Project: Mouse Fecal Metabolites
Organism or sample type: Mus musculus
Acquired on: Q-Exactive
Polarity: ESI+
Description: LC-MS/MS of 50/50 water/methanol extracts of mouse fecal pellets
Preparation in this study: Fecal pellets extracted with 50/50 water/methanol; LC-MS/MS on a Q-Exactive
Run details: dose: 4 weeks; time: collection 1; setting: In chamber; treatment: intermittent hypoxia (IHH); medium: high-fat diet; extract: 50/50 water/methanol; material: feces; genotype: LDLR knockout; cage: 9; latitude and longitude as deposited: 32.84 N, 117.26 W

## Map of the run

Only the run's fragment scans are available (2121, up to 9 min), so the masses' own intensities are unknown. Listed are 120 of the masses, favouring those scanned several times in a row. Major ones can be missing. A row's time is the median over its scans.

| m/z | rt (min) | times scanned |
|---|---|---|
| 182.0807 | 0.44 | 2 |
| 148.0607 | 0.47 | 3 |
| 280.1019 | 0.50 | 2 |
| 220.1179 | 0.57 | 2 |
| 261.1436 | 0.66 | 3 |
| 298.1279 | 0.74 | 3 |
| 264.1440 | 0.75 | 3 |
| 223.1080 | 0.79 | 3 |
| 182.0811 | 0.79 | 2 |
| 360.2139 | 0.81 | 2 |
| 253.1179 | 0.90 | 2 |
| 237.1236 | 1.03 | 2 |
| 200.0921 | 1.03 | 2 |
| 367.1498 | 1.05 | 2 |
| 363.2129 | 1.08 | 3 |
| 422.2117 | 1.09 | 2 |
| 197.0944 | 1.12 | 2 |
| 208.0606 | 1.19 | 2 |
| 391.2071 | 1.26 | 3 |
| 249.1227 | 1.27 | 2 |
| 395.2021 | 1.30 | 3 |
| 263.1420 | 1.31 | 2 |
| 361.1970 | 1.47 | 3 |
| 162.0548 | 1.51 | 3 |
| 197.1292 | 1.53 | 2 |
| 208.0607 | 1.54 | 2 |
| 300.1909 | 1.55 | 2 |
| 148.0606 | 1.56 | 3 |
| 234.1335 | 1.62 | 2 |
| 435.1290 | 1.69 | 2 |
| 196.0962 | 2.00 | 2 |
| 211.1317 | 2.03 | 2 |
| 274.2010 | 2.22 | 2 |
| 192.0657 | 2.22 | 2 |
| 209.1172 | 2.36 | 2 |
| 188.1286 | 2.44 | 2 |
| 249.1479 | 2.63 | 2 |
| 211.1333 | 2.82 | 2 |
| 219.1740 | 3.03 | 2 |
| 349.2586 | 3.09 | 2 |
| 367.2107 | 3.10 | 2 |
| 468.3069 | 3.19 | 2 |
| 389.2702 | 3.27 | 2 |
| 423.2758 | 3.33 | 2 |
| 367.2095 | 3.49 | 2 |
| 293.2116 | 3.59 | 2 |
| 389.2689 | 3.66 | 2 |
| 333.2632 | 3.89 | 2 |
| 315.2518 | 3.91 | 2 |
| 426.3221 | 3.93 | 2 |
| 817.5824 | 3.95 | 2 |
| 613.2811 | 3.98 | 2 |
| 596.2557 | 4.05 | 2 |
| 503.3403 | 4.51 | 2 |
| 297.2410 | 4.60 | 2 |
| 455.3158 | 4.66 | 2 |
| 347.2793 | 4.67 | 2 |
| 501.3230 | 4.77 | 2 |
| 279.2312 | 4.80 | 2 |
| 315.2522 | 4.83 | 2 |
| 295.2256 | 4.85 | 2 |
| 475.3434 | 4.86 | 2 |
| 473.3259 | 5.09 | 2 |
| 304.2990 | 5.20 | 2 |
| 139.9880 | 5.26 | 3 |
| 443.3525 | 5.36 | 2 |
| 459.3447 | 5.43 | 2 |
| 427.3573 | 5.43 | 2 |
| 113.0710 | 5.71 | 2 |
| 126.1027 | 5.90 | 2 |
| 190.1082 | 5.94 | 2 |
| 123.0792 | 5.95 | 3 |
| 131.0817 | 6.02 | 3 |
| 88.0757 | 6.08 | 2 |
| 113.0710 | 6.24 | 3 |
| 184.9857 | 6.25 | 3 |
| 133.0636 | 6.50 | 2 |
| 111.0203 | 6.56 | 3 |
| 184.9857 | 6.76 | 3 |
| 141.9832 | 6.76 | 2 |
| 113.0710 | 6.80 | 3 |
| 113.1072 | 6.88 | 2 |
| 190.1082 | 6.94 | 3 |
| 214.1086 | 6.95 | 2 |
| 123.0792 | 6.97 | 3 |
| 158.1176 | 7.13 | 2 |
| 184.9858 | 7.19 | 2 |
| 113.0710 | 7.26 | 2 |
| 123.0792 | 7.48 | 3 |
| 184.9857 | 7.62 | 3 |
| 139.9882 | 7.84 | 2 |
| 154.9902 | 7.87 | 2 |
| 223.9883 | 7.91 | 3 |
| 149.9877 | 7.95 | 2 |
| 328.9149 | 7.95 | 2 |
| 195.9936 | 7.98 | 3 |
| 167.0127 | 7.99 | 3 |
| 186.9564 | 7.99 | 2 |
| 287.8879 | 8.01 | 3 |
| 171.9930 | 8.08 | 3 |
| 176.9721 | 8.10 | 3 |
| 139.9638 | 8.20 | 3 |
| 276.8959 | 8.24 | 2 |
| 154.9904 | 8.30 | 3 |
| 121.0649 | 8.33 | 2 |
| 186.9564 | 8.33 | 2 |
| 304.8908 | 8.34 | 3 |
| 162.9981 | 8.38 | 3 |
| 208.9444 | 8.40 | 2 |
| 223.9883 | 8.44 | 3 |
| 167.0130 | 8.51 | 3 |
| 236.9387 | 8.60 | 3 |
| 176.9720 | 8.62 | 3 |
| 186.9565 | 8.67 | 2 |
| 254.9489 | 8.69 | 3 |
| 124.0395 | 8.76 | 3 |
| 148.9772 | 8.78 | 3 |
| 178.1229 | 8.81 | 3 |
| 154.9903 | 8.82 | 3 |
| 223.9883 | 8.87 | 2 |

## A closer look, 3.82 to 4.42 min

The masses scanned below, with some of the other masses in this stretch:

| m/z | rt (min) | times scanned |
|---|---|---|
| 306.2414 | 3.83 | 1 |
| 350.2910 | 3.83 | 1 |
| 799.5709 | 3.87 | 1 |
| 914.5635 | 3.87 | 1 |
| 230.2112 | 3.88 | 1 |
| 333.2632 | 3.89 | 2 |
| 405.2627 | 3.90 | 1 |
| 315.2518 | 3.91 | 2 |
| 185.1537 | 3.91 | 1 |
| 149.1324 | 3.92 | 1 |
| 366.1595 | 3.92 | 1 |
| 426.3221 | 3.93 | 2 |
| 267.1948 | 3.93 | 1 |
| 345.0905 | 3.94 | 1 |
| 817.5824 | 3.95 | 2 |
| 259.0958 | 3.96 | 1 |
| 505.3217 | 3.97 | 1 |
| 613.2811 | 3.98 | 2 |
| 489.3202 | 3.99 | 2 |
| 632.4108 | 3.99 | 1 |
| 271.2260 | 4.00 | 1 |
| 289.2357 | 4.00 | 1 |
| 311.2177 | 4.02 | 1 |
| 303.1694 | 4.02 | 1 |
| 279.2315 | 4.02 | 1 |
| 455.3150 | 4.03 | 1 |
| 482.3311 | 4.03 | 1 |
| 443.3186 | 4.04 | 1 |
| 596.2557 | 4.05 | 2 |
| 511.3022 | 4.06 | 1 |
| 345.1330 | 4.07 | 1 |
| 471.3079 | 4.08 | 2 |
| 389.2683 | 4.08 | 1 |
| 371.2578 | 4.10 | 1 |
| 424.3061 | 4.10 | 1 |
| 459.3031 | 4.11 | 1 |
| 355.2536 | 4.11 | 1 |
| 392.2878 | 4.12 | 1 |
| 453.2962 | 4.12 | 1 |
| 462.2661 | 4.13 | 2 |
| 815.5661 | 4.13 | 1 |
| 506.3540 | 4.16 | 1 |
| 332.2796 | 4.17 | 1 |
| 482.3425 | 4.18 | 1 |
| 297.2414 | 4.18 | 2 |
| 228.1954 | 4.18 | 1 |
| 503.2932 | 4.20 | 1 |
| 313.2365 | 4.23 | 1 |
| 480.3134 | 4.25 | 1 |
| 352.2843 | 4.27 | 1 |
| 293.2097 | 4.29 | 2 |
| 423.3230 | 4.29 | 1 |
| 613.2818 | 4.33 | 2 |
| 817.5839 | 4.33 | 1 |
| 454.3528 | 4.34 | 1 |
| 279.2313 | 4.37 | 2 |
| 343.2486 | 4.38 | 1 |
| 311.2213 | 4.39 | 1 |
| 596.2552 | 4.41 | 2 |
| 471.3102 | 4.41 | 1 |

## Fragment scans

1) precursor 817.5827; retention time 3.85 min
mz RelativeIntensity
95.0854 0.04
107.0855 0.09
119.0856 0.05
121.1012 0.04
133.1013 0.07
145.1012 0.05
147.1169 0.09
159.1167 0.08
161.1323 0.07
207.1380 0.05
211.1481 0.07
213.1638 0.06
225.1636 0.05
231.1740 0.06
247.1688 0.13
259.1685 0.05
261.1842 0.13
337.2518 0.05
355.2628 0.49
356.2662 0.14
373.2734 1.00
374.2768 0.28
The ion is C48H81O10+.
Fragment ions: 373.2734 C24H37O3+; 355.2628 C24H35O2+; 337.2518 C24H33O+; 261.1842 C17H25O2+; 259.1685 C17H23O2+; 247.1688 C16H23O2+; 231.1740 C16H23O+; 225.1636 C17H21+; 213.1638 C16H21+; 211.1481 C16H19+; 207.1380 C13H19O2+; 161.1323 C12H17+; 159.1167 C12H15+; 147.1169 C11H15+; 145.1012 C11H13+; 133.1013 C10H13+; 119.0856 C9H11+; 107.0855 C8H11+; 95.0854 C7H11+

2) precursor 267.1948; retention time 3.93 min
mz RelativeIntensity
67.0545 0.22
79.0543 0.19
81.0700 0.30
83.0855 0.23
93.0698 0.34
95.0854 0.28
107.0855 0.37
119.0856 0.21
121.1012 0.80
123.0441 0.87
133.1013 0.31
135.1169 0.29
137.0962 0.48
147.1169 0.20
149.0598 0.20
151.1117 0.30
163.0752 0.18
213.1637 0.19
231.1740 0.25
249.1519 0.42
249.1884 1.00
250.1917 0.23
The ion is C16H27O3+.
Fragment ions: 231.1740 C16H23O+; 213.1637 C16H21+; 151.1117 C10H15O+; 147.1169 C11H15+; 137.0962 C9H13O+; 135.1169 C10H15+; 133.1013 C10H13+; 123.0441 C7H7O2+; 119.0856 C9H11+; 107.0855 C8H11+; 95.0854 C7H11+; 93.0698 C7H9+; 83.0855 C6H11+; 81.0700 C6H9+; 79.0543 C6H7+; 67.0545 C5H7+

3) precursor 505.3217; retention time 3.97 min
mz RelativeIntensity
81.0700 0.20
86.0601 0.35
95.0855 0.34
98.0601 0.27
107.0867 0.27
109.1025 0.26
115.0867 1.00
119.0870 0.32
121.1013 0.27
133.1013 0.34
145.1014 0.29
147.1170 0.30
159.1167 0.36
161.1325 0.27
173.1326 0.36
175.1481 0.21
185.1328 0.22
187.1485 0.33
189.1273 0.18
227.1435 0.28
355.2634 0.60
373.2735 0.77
Ion formula probably C26H46N2NaO6+. This ion alone may not settle the call.
Fragment ions: 227.1435 C16H19O+; 189.1273 C13H17O+; 187.1485 C14H19+; 185.1328 C14H17+; 175.1481 C13H19+; 173.1326 C13H17+; 161.1325 C12H17+; 159.1167 C12H15+; 147.1170 C11H15+; 145.1014 C11H13+; 133.1013 C10H13+; 115.0867 C5H11N2O+; 109.1025 C8H13+; 107.0867 C8H11+; 98.0601 C5H8NO+; 95.0855 C7H11+; 86.0601 C4H8NO+; 81.0700 C6H9+

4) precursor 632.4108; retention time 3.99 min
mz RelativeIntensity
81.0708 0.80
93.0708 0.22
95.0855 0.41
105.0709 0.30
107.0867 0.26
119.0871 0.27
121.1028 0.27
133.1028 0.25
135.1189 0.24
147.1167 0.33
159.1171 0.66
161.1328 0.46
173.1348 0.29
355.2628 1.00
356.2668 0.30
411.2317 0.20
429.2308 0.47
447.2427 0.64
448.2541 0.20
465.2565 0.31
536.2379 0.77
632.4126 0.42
By mass alone: 161.1328 C12H17+, 159.1171 C12H15+, 147.1167 C11H15+, 107.0867 C8H11+, 105.0709 C8H9+, 95.0855 C7H11+, 93.0708 C7H9+, 81.0708 C6H9+. Formula: undetermined. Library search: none.

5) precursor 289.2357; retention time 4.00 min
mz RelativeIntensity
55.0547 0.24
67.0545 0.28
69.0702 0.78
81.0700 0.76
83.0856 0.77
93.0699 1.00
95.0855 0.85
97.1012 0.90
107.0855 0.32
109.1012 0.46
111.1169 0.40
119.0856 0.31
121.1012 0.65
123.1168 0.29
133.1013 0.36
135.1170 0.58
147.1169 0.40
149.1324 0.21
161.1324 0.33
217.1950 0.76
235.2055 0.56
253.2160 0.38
Likely formula C16H32O4 ([M+H]+, ion C16H33O4+).
Ranked candidates for C16H32O4 [M+H]+: 10,16-dihydroxyhexadecanoic acid, O=C(O)CCCCCCCCC(O)CCCCCCO (0.13); 9,16-dihydroxy-palmitic acid, O=C(O)CCCCCCCC(O)CCCCCCCO (0.05); 11,16-dihydroxyhexadecanoic acid, O=C(O)CCCCCCCCCC(O)CCCCCO (0.03); none of these (0.79)
Fragment ions: 253.2160 C16H29O2+; 235.2055 C16H27O+; 217.1950 C16H25+; 149.1324 C11H17+; 147.1169 C11H15+; 135.1170 C10H15+; 133.1013 C10H13+; 123.1168 C9H15+; 119.0856 C9H11+; 111.1169 C8H15+; 109.1012 C8H13+; 107.0855 C8H11+; 97.1012 C7H13+; 95.0855 C7H11+; 93.0699 C7H9+; 83.0856 C6H11+; 81.0700 C6H9+; 69.0702 C5H9+; 67.0545 C5H7+; 55.0547 C4H7+

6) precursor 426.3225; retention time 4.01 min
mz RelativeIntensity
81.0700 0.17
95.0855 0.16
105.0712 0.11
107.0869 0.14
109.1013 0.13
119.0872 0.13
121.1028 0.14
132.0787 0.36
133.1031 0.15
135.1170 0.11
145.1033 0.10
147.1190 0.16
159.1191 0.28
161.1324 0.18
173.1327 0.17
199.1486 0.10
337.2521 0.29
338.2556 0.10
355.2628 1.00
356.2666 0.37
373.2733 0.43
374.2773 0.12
[M+NH4]+ of C24H40O5: cholic acid, CC(CCC(=O)O)C1CCC2C3C(O)CC4CC(O)CCC4(C)C3CC(O)C12C, or an isomer much like it. Class: Steroids and steroid derivatives.
Ranked candidates for C24H40O5 [M+NH4]+: cholic acid, CC(CCC(=O)O)C1CCC2C3C(O)CC4CC(O)CCC4(C)C3CC(O)C12C (0.44); Muricholic acid, CC(CCC(=O)O)C1CCC2C3C(O)C(O)C4CC(O)CCC4(C)C3CCC12C (0.10); CC(CCC(=O)O)C1C(O)CC2C3C(O)CC4CCCCC4(C)C3CC(O)C21C (0.07); CC(CCC(=O)O)C1CC(O)C2C3CCC4CC(O)CCC4(C)C3C(O)CC12C (0.05); 1,3,12-Trihydroxycholan-24-oic acid, CC(CCC(=O)O)C1CCC2C3CCC4CC(O)CC(O)C4(C)C3CC(O)C12C (0.04); none of these (0.30)
Fragment ions: 373.2733 C24H37O3+; 355.2628 C24H35O2+; 337.2521 C24H33O+; 199.1486 C15H19+; 173.1327 C13H17+; 161.1324 C12H17+; 135.1170 C10H15+; 109.1013 C8H13+; 107.0869 C8H11+; 105.0712 C8H9+; 95.0855 C7H11+; 81.0700 C6H9+

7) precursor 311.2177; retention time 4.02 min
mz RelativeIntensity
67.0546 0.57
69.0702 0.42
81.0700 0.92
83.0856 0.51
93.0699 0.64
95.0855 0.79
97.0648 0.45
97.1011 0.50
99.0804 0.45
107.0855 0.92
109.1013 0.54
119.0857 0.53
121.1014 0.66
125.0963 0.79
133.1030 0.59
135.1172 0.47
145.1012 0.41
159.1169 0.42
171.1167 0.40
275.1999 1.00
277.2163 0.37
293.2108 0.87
Comes out with scan 5, and the two masses fit one molecule, C16H32O4, as [M+H]+ there and [M+Na]+ here. Without that clue: By mass alone: 135.1172 C10H15+, 119.0857 C9H11+, 109.1013 C8H13+, 107.0855 C8H11+, 97.1011 C7H13+, 95.0855 C7H11+, 93.0699 C7H9+, 83.0856 C6H11+, 81.0700 C6H9+, 69.0702 C5H9+, 67.0546 C5H7+. Formula: undetermined. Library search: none. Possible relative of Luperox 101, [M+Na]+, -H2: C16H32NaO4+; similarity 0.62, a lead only.

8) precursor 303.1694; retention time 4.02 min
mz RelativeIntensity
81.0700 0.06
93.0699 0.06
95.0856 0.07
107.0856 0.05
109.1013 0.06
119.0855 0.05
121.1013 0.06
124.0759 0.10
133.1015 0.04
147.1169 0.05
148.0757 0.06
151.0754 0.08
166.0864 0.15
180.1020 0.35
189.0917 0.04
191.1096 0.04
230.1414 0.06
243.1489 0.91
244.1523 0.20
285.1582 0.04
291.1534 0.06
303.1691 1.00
Tentatively CCC1=C(C)C(=O)NC1=Cc1[nH]c(C)c(CCC(=O)O)c1C or a related isomer (C17H22N2O3, [M+H]+). Class: Tetrapyrroles and derivatives.
Ranked candidates for C17H22N2O3 [M+H]+: CCC1=C(C)C(=O)NC1=Cc1[nH]c(C)c(CCC(=O)O)c1C (0.28); CCC1=C(CC)C(=Cc2[nH]cc(CCC(=O)O)c2C)NC1=O (0.05); CCC1=C(C)C(=O)NC1=Cc1cc(C)c(CCCC(=O)O)[nH]1 (0.04); none of these (0.63)
Fragment ions: 303.1691 C17H23N2O3+ precursor; 285.1582 C17H21N2O2+; 243.1489 C15H19N2O+; 189.0917 C12H13O2+; 180.1020 C10H14NO2+; 166.0864 C9H12NO2+; 151.0754 C9H11O2+; 148.0757 C9H10NO+; 147.1169 C11H15+; 133.1015 C10H13+; 124.0759 C7H10NO+; 119.0855 C9H11+; 109.1013 C8H13+; 107.0856 C8H11+; 95.0856 C7H11+; 93.0699 C7H9+; 81.0700 C6H9+

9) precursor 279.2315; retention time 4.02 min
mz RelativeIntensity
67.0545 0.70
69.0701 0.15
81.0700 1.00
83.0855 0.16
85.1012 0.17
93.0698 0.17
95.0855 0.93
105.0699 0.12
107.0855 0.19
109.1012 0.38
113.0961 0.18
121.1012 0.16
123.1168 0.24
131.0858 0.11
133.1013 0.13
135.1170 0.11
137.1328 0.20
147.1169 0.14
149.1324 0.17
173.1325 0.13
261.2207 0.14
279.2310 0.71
The ion is C18H31O2+. Class: Fatty Acyls.
Fragment ions: 279.2310 C18H31O2+ precursor; 261.2207 C18H29O+; 149.1324 C11H17+; 147.1169 C11H15+; 137.1328 C10H17+; 135.1170 C10H15+; 133.1013 C10H13+; 131.0858 C10H11+; 123.1168 C9H15+; 113.0961 C7H13O+; 109.1012 C8H13+; 107.0855 C8H11+; 105.0699 C8H9+; 95.0855 C7H11+; 93.0698 C7H9+; 85.1012 C6H13+; 83.0855 C6H11+; 81.0700 C6H9+; 69.0701 C5H9+; 67.0545 C5H7+

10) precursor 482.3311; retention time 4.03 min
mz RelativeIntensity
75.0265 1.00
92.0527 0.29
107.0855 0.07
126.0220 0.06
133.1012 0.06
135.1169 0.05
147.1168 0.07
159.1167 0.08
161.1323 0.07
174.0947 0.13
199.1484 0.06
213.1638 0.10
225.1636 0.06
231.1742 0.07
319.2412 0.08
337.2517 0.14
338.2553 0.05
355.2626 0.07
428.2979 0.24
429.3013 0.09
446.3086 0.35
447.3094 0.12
Tentatively CSCCNC(=O)CCC(C)C1CCC2C3C(O)C(O)C4CC(O)CCC4(C)C3CCC12C (C27H47NO4S, [M+H]+). Class: Steroids and steroid derivatives.
Ranked candidates for C27H47NO4S [M+H]+: CSCCNC(=O)CCC(C)C1CCC2C3C(O)C(O)C4CC(O)CCC4(C)C3CCC12C (0.55); CSCCNC(=O)CCC(C)C1CCC2C3C(O)CC4CC(O)CCC4(C)C3CC(O)C12C (0.17); none of these (0.28)
Fragment ions: 446.3086 C27H44NO2S+; 428.2979 C27H42NOS+; 355.2626 C24H35O2+; 337.2517 C24H33O+; 319.2412 C24H31+; 231.1742 C16H23O+; 225.1636 C17H21+; 213.1638 C16H21+; 199.1484 C15H19+; 174.0947 C8H16NOS+; 161.1323 C12H17+; 159.1167 C12H15+; 147.1168 C11H15+; 135.1169 C10H15+; 133.1012 C10H13+; 126.0220 C2H8NO3S+; 107.0855 C8H11+; 92.0527 C3H10NS+; 75.0265 C3H7S+

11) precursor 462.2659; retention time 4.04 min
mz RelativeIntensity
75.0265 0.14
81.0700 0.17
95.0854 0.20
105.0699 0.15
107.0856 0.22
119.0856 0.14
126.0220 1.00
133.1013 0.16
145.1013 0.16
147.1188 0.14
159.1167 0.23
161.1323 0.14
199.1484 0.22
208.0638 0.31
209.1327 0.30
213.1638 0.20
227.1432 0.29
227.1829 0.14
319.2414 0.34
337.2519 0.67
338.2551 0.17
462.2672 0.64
Ion formula probably C26H40NO4S+.
Fragment ions: 462.2672 C26H40NO4S+ precursor; 337.2519 C24H33O+; 319.2414 C24H31+; 227.1829 C14H27S+; 227.1432 C16H19O+; 213.1638 C16H21+; 209.1327 C16H17+; 208.0638 C7H14NO4S+; 199.1484 C15H19+; 161.1323 C12H17+; 159.1167 C12H15+; 145.1013 C11H13+; 133.1013 C10H13+; 126.0220 C2H8NO3S+; 119.0856 C9H11+; 107.0856 C8H11+; 105.0699 C8H9+; 95.0854 C7H11+; 81.0700 C6H9+; 75.0265 C3H7S+

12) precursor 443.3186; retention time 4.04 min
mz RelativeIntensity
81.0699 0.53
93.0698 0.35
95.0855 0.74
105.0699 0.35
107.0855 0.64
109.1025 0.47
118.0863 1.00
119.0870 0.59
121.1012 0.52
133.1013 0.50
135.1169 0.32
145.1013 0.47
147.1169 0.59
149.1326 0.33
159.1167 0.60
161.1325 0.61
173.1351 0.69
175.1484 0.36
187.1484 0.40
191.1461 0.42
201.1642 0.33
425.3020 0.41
By mass alone: 161.1325 C12H17+, 159.1167 C12H15+, 149.1326 C11H17+, 147.1169 C11H15+, 145.1013 C11H13+, 135.1169 C10H15+, 133.1013 C10H13+, 118.0863 C5H12NO2+, 109.1025 C8H13+, 107.0855 C8H11+, 105.0699 C8H9+, 95.0855 C7H11+, 93.0698 C7H9+, 81.0699 C6H9+. Formula: undetermined. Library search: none.

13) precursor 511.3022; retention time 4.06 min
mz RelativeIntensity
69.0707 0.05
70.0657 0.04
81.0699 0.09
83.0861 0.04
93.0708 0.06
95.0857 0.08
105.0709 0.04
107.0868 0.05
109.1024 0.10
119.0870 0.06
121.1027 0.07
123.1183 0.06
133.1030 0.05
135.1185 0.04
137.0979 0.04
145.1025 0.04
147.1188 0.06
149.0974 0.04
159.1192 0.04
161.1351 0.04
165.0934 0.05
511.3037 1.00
By mass alone: 149.0974 C10H13O+, 145.1025 C11H13+, 109.1024 C8H13+, 107.0868 C8H11+, 105.0709 C8H9+, 95.0857 C7H11+, 93.0708 C7H9+, 83.0861 C6H11+, 81.0699 C6H9+, 70.0657 C4H8N+, 69.0707 C5H9+. Often a marker: 70.0657 (proline immonium); isomers are possible. Formula: undetermined. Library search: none.

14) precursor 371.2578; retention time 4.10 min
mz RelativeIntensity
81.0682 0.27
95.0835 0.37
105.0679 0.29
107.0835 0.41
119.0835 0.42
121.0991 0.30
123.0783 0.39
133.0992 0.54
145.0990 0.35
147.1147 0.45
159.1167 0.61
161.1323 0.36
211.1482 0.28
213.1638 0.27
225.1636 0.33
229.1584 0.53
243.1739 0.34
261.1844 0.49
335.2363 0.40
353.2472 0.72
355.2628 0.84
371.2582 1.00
The ion is C24H35O3+. May be an in-source fragment.
Fragment ions: 371.2582 C24H35O3+ precursor; 353.2472 C24H33O2+; 335.2363 C24H31O+; 261.1844 C17H25O2+; 243.1739 C17H23O+; 229.1584 C16H21O+; 225.1636 C17H21+; 213.1638 C16H21+; 211.1482 C16H19+; 161.1323 C12H17+; 159.1167 C12H15+

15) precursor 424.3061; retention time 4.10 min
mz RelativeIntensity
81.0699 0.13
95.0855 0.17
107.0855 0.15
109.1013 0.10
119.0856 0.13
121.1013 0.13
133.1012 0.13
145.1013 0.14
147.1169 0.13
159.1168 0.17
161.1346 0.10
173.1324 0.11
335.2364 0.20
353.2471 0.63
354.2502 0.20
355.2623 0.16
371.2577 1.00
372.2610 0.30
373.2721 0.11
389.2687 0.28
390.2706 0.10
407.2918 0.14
Likely 3-alpha-7-beta-12-keto, CC(CCC(=O)O)C1CCC2C3C(O)CC4CC(O)CCC4(C)C3CC(=O)C12C or a close isomer (C24H38O5, [M+NH4]+).
Ranked candidates for C24H38O5 [M+NH4]+: 3-alpha-7-beta-12-keto, CC(CCC(=O)O)C1CCC2C3C(O)CC4CC(O)CCC4(C)C3CC(=O)C12C (0.45); CC(CCC(=O)O)C1CCC2C3C(=O)C(O)C4CC(O)CCC4(C)C3CCC12C (0.05); 3alpha,12beta-Dihydroxy-11-oxo-5beta-cholan-24-oic Acid, CC(CCC(=O)O)C1CCC2C3CCC4CC(O)CCC4(C)C3C(=O)C(O)C12C (0.04); CC(CCC(=O)O)C1CCC2C3OC(=O)CC4CC(O)CCC4(C)C3CCC12C (0.03); CC(CCC(=O)O)C1CC(=O)C2C3CCC4CC(O)CCC4(C)C3CC(O)C12C (0.03); none of these (0.40)
Fragment ions: 389.2687 C24H37O4+; 371.2577 C24H35O3+; 353.2471 C24H33O2+; 335.2364 C24H31O+; 173.1324 C13H17+; 159.1168 C12H15+; 147.1169 C11H15+; 145.1013 C11H13+; 133.1012 C10H13+; 119.0856 C9H11+; 109.1013 C8H13+; 107.0855 C8H11+; 95.0855 C7H11+; 81.0699 C6H9+

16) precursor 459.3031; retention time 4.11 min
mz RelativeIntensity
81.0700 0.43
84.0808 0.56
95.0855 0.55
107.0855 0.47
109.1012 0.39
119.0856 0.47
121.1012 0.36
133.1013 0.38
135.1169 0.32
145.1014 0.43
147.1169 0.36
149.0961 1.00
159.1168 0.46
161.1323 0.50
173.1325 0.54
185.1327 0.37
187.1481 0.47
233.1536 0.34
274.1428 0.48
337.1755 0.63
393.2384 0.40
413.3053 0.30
By mass alone: 173.1325 C13H17+, 161.1323 C12H17+, 159.1168 C12H15+, 147.1169 C11H15+, 145.1014 C11H13+, 135.1169 C10H15+, 133.1013 C10H13+, 119.0856 C9H11+, 109.1012 C8H13+, 107.0855 C8H11+, 95.0855 C7H11+, 84.0808 C5H10N+, 81.0700 C6H9+. Often a marker: 84.0808 (lysine or pipecolate immonium); isomers are possible. Formula: undetermined. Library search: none.

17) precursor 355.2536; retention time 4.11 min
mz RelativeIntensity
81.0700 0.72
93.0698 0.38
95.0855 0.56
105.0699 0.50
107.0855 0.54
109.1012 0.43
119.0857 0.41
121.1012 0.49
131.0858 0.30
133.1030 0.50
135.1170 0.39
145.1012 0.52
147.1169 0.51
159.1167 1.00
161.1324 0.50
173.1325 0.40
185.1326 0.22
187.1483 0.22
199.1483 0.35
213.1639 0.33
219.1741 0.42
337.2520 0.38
By mass alone: 161.1324 C12H17+, 147.1169 C11H15+, 145.1012 C11H13+, 135.1170 C10H15+, 131.0858 C10H11+, 119.0857 C9H11+, 109.1012 C8H13+, 107.0855 C8H11+, 105.0699 C8H9+, 95.0855 C7H11+, 93.0698 C7H9+, 81.0700 C6H9+. Formula: undetermined. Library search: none.

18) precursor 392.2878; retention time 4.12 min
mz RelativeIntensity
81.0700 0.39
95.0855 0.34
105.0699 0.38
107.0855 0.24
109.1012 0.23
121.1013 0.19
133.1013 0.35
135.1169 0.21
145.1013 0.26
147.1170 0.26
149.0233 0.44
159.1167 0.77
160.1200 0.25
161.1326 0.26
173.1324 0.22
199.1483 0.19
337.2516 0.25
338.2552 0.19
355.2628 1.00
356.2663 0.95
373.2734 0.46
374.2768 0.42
Likely formula C24H38O4 ([M+H]+, ion C24H39O4+). Class: Steroids and steroid derivatives. What was isolated is the M+1 isotope of that ion.

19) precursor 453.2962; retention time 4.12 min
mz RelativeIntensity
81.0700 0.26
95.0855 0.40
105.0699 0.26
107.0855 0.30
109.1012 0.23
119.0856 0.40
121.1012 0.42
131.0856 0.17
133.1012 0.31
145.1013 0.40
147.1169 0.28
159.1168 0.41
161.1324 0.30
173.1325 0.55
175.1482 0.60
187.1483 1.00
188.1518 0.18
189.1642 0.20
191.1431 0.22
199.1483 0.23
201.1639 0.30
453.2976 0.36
Ion formula probably C29H41O4+. This ion alone may not settle the call.
Fragment ions: 453.2976 C29H41O4+ precursor; 201.1639 C15H21+; 199.1483 C15H19+; 191.1431 C13H19O+; 189.1642 C14H21+; 187.1483 C14H19+; 175.1482 C13H19+; 173.1325 C13H17+; 161.1324 C12H17+; 159.1168 C12H15+; 147.1169 C11H15+; 145.1013 C11H13+; 133.1012 C10H13+; 131.0856 C10H11+; 119.0856 C9H11+; 109.1012 C8H13+; 107.0855 C8H11+; 105.0699 C8H9+; 95.0855 C7H11+; 81.0700 C6H9+

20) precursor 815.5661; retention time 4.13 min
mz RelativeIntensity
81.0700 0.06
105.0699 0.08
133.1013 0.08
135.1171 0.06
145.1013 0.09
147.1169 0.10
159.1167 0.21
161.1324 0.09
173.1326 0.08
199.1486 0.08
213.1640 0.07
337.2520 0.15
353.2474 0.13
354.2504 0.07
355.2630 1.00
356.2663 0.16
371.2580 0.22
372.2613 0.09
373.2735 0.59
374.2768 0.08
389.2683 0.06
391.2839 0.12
By mass alone: 173.1326 C13H17+, 161.1324 C12H17+, 159.1167 C12H15+, 147.1169 C11H15+, 145.1013 C11H13+, 135.1171 C10H15+, 133.1013 C10H13+, 105.0699 C8H9+, 81.0700 C6H9+. Formula: undetermined. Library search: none.

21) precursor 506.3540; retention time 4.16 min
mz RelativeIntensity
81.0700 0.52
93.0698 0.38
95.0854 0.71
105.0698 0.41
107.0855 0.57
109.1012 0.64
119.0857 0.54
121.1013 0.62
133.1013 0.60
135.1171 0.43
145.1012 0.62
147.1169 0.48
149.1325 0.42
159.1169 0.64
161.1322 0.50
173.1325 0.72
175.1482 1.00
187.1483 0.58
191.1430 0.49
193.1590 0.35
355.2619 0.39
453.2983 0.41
Ion formula probably C30H49O6+. What was isolated is the M+1 isotope of that ion.

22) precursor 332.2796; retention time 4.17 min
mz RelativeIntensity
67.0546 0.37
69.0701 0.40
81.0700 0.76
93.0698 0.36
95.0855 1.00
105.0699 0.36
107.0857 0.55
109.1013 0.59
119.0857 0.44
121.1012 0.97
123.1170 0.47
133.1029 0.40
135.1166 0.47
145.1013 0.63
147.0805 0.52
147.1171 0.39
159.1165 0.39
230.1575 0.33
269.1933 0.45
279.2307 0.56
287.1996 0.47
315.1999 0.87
Tentatively the lipid FA 18:1;O2 (C18H34O4, [M+NH4]+).
Fragment ions: 279.2307 C18H31O2+; 159.1165 C12H15+; 147.1171 C11H15+; 147.0805 C10H11O+; 145.1013 C11H13+; 135.1166 C10H15+; 123.1170 C9H15+; 119.0857 C9H11+; 109.1013 C8H13+; 107.0857 C8H11+; 105.0699 C8H9+; 95.0855 C7H11+; 93.0698 C7H9+; 81.0700 C6H9+; 69.0701 C5H9+; 67.0546 C5H7+

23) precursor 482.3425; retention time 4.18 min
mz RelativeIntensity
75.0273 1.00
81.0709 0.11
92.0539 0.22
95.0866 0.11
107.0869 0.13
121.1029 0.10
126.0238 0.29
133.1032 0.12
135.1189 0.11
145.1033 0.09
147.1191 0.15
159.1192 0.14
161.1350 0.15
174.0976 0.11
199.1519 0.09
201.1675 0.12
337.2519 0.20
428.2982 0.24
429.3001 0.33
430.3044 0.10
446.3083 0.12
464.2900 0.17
By mass alone: 95.0866 C7H11+, 81.0709 C6H9+. Formula: undetermined. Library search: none.

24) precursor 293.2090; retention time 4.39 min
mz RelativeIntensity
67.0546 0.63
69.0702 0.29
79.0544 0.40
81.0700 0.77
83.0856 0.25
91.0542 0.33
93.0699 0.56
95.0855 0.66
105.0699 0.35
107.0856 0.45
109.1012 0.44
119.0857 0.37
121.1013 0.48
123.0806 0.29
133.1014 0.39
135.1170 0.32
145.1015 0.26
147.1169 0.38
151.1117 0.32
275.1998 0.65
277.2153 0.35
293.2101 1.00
The ion is C18H29O3+. Class: Fatty Acyls. A better scan would help confirm this.
Fragment ions: 293.2101 C18H29O3+ precursor; 275.1998 C18H27O2+; 151.1117 C10H15O+; 147.1169 C11H15+; 145.1015 C11H13+; 135.1170 C10H15+; 133.1014 C10H13+; 123.0806 C8H11O+; 119.0857 C9H11+; 109.1012 C8H13+; 107.0856 C8H11+; 105.0699 C8H9+; 95.0855 C7H11+; 93.0699 C7H9+; 91.0542 C7H7+; 83.0856 C6H11+; 81.0700 C6H9+; 79.0544 C6H7+; 69.0702 C5H9+; 67.0546 C5H7+

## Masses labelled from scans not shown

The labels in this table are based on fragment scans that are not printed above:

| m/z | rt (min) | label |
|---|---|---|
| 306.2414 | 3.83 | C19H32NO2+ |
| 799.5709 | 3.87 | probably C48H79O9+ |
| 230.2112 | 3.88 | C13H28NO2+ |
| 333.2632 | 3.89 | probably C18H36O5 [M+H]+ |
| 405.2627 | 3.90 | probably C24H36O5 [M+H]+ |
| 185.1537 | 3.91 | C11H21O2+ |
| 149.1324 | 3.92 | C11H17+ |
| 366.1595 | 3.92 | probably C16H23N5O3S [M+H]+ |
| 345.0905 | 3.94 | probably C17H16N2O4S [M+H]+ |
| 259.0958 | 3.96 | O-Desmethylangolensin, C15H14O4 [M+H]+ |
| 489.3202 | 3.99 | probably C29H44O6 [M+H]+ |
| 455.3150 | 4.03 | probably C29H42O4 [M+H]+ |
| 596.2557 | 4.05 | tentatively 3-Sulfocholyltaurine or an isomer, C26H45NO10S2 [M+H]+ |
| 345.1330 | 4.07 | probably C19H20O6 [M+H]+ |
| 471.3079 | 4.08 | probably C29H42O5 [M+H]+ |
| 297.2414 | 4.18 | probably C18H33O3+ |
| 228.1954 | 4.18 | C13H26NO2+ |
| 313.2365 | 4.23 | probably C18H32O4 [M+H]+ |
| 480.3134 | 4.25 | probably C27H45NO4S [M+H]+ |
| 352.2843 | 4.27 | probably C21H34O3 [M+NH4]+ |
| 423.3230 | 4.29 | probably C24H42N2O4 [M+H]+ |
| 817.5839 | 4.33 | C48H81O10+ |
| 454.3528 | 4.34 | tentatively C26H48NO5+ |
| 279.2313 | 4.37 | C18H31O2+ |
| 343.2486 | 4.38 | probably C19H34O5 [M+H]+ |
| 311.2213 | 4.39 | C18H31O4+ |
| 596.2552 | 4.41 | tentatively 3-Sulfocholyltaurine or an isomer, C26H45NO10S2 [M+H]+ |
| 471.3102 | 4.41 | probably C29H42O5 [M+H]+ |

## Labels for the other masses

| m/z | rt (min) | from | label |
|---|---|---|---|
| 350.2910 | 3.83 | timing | probably [M+NH4]+ of the molecule that gives 333.2632 (C18H36O5) |
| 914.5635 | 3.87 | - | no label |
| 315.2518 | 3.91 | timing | probably [M+H-H2O]+ of the molecule that gives 333.2632 (C18H36O5) |
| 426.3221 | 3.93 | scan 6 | cholic acid or an isomer, C24H40O5 [M+NH4]+ |
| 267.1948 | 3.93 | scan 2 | C16H27O3+ |
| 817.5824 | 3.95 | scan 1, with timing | probably [2M+H]+ of the molecule that gives 426.3221 (cholic acid or an isomer) |
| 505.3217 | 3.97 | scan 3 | tentatively C26H46N2NaO6+ |
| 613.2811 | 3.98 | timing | probably [M+NH4]+ of the molecule that gives 596.2557 (tentatively 3-Sulfocholyltaurine or an isomer) |
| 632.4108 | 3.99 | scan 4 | no label |
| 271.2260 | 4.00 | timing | probably [M+H-H2O]+ of the molecule that gives 289.2357 (C16H32O4) |
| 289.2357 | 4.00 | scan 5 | probably C16H32O4 [M+H]+ |
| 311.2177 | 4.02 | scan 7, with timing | probably [M+Na]+ of the molecule that gives 289.2357 (C16H32O4) |
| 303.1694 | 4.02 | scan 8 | tentatively CCC1=C(C)C(=O)NC1=Cc1[nH]c(C)c(CCC(=O)O)c1C or an isomer, C17H22N2O3 [M+H]+ |
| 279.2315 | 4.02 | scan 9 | C18H31O2+ |
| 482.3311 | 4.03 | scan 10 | tentatively CSCCNC(=O)CCC(C)C1CCC2C3C(O)C(O)C4CC(O)CCC4(C)C3CCC12C, C27H47NO4S [M+H]+ |
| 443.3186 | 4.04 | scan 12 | no label |
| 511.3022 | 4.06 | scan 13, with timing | probably [M+Na]+ of the molecule that gives 489.3202 (C29H44O6) |
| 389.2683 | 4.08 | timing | probably [M+H-H2O]+ of the molecule that gives 424.3061 (likely 3-alpha-7-beta-12-keto or an isomer) |
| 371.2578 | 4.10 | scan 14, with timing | probably [M+H-2H2O]+ of the molecule that gives 424.3061 (likely 3-alpha-7-beta-12-keto or an isomer) |
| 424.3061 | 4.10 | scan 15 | likely 3-alpha-7-beta-12-keto or an isomer, C24H38O5 [M+NH4]+ |
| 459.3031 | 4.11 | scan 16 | no label |
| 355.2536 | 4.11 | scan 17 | no label |
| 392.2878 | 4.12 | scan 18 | perhaps an isotope peak of C24H39O4+ |
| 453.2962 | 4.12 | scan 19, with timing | probably [M+H-H2O]+ of the molecule that gives 471.3079 (C29H42O5) |
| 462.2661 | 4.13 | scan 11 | tentatively C26H40NO4S+ |
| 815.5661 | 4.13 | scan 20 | no label |
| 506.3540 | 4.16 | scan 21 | perhaps an isotope peak of C30H49O6+ |
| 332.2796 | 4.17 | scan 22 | tentatively FA 18:1;O2, C18H34O4 [M+NH4]+ |
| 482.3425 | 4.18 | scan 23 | no label |
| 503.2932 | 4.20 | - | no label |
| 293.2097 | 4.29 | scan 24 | probably C18H29O3+ |
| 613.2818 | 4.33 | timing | probably [M+NH4]+ of the molecule that gives 596.2552 (tentatively 3-Sulfocholyltaurine or an isomer) |

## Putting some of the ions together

- At 3.89 min, 3 masses probably come from one molecule, C18H36O5: 333.2632 [M+H]+, 350.2910 [M+NH4]+ and 315.2518 [M+H-H2O]+.
- At 3.93 min, 2 masses probably come from one molecule, cholic acid or an isomer (C24H40O5): 426.3221 [M+NH4]+ and 817.5824 [2M+H]+.
- At 3.99 min, 2 masses probably come from one molecule, C29H44O6: 489.3202 [M+H]+ and 511.3022 [M+Na]+.
- At 4.00 min, 3 masses probably come from one molecule, C16H32O4: 289.2357 [M+H]+, 311.2177 [M+Na]+ and 271.2260 [M+H-H2O]+.
- At 4.05 min, 2 masses probably come from one molecule, tentatively 3-Sulfocholyltaurine or an isomer (C26H45NO10S2): 596.2557 [M+H]+ and 613.2811 [M+NH4]+.
- At 4.08 min, 2 masses probably come from one molecule, C29H42O5: 471.3079 [M+H]+ and 453.2962 [M+H-H2O]+.
- At 4.10 min, 3 masses probably come from one molecule, likely 3-alpha-7-beta-12-keto or an isomer (C24H38O5): 424.3061 [M+NH4]+, 389.2683 [M+H-H2O]+ and 371.2578 [M+H-2H2O]+.
- At 4.41 min, 2 masses probably come from one molecule, tentatively 3-Sulfocholyltaurine or an isomer (C26H45NO10S2): 596.2552 [M+H]+ and 613.2818 [M+NH4]+.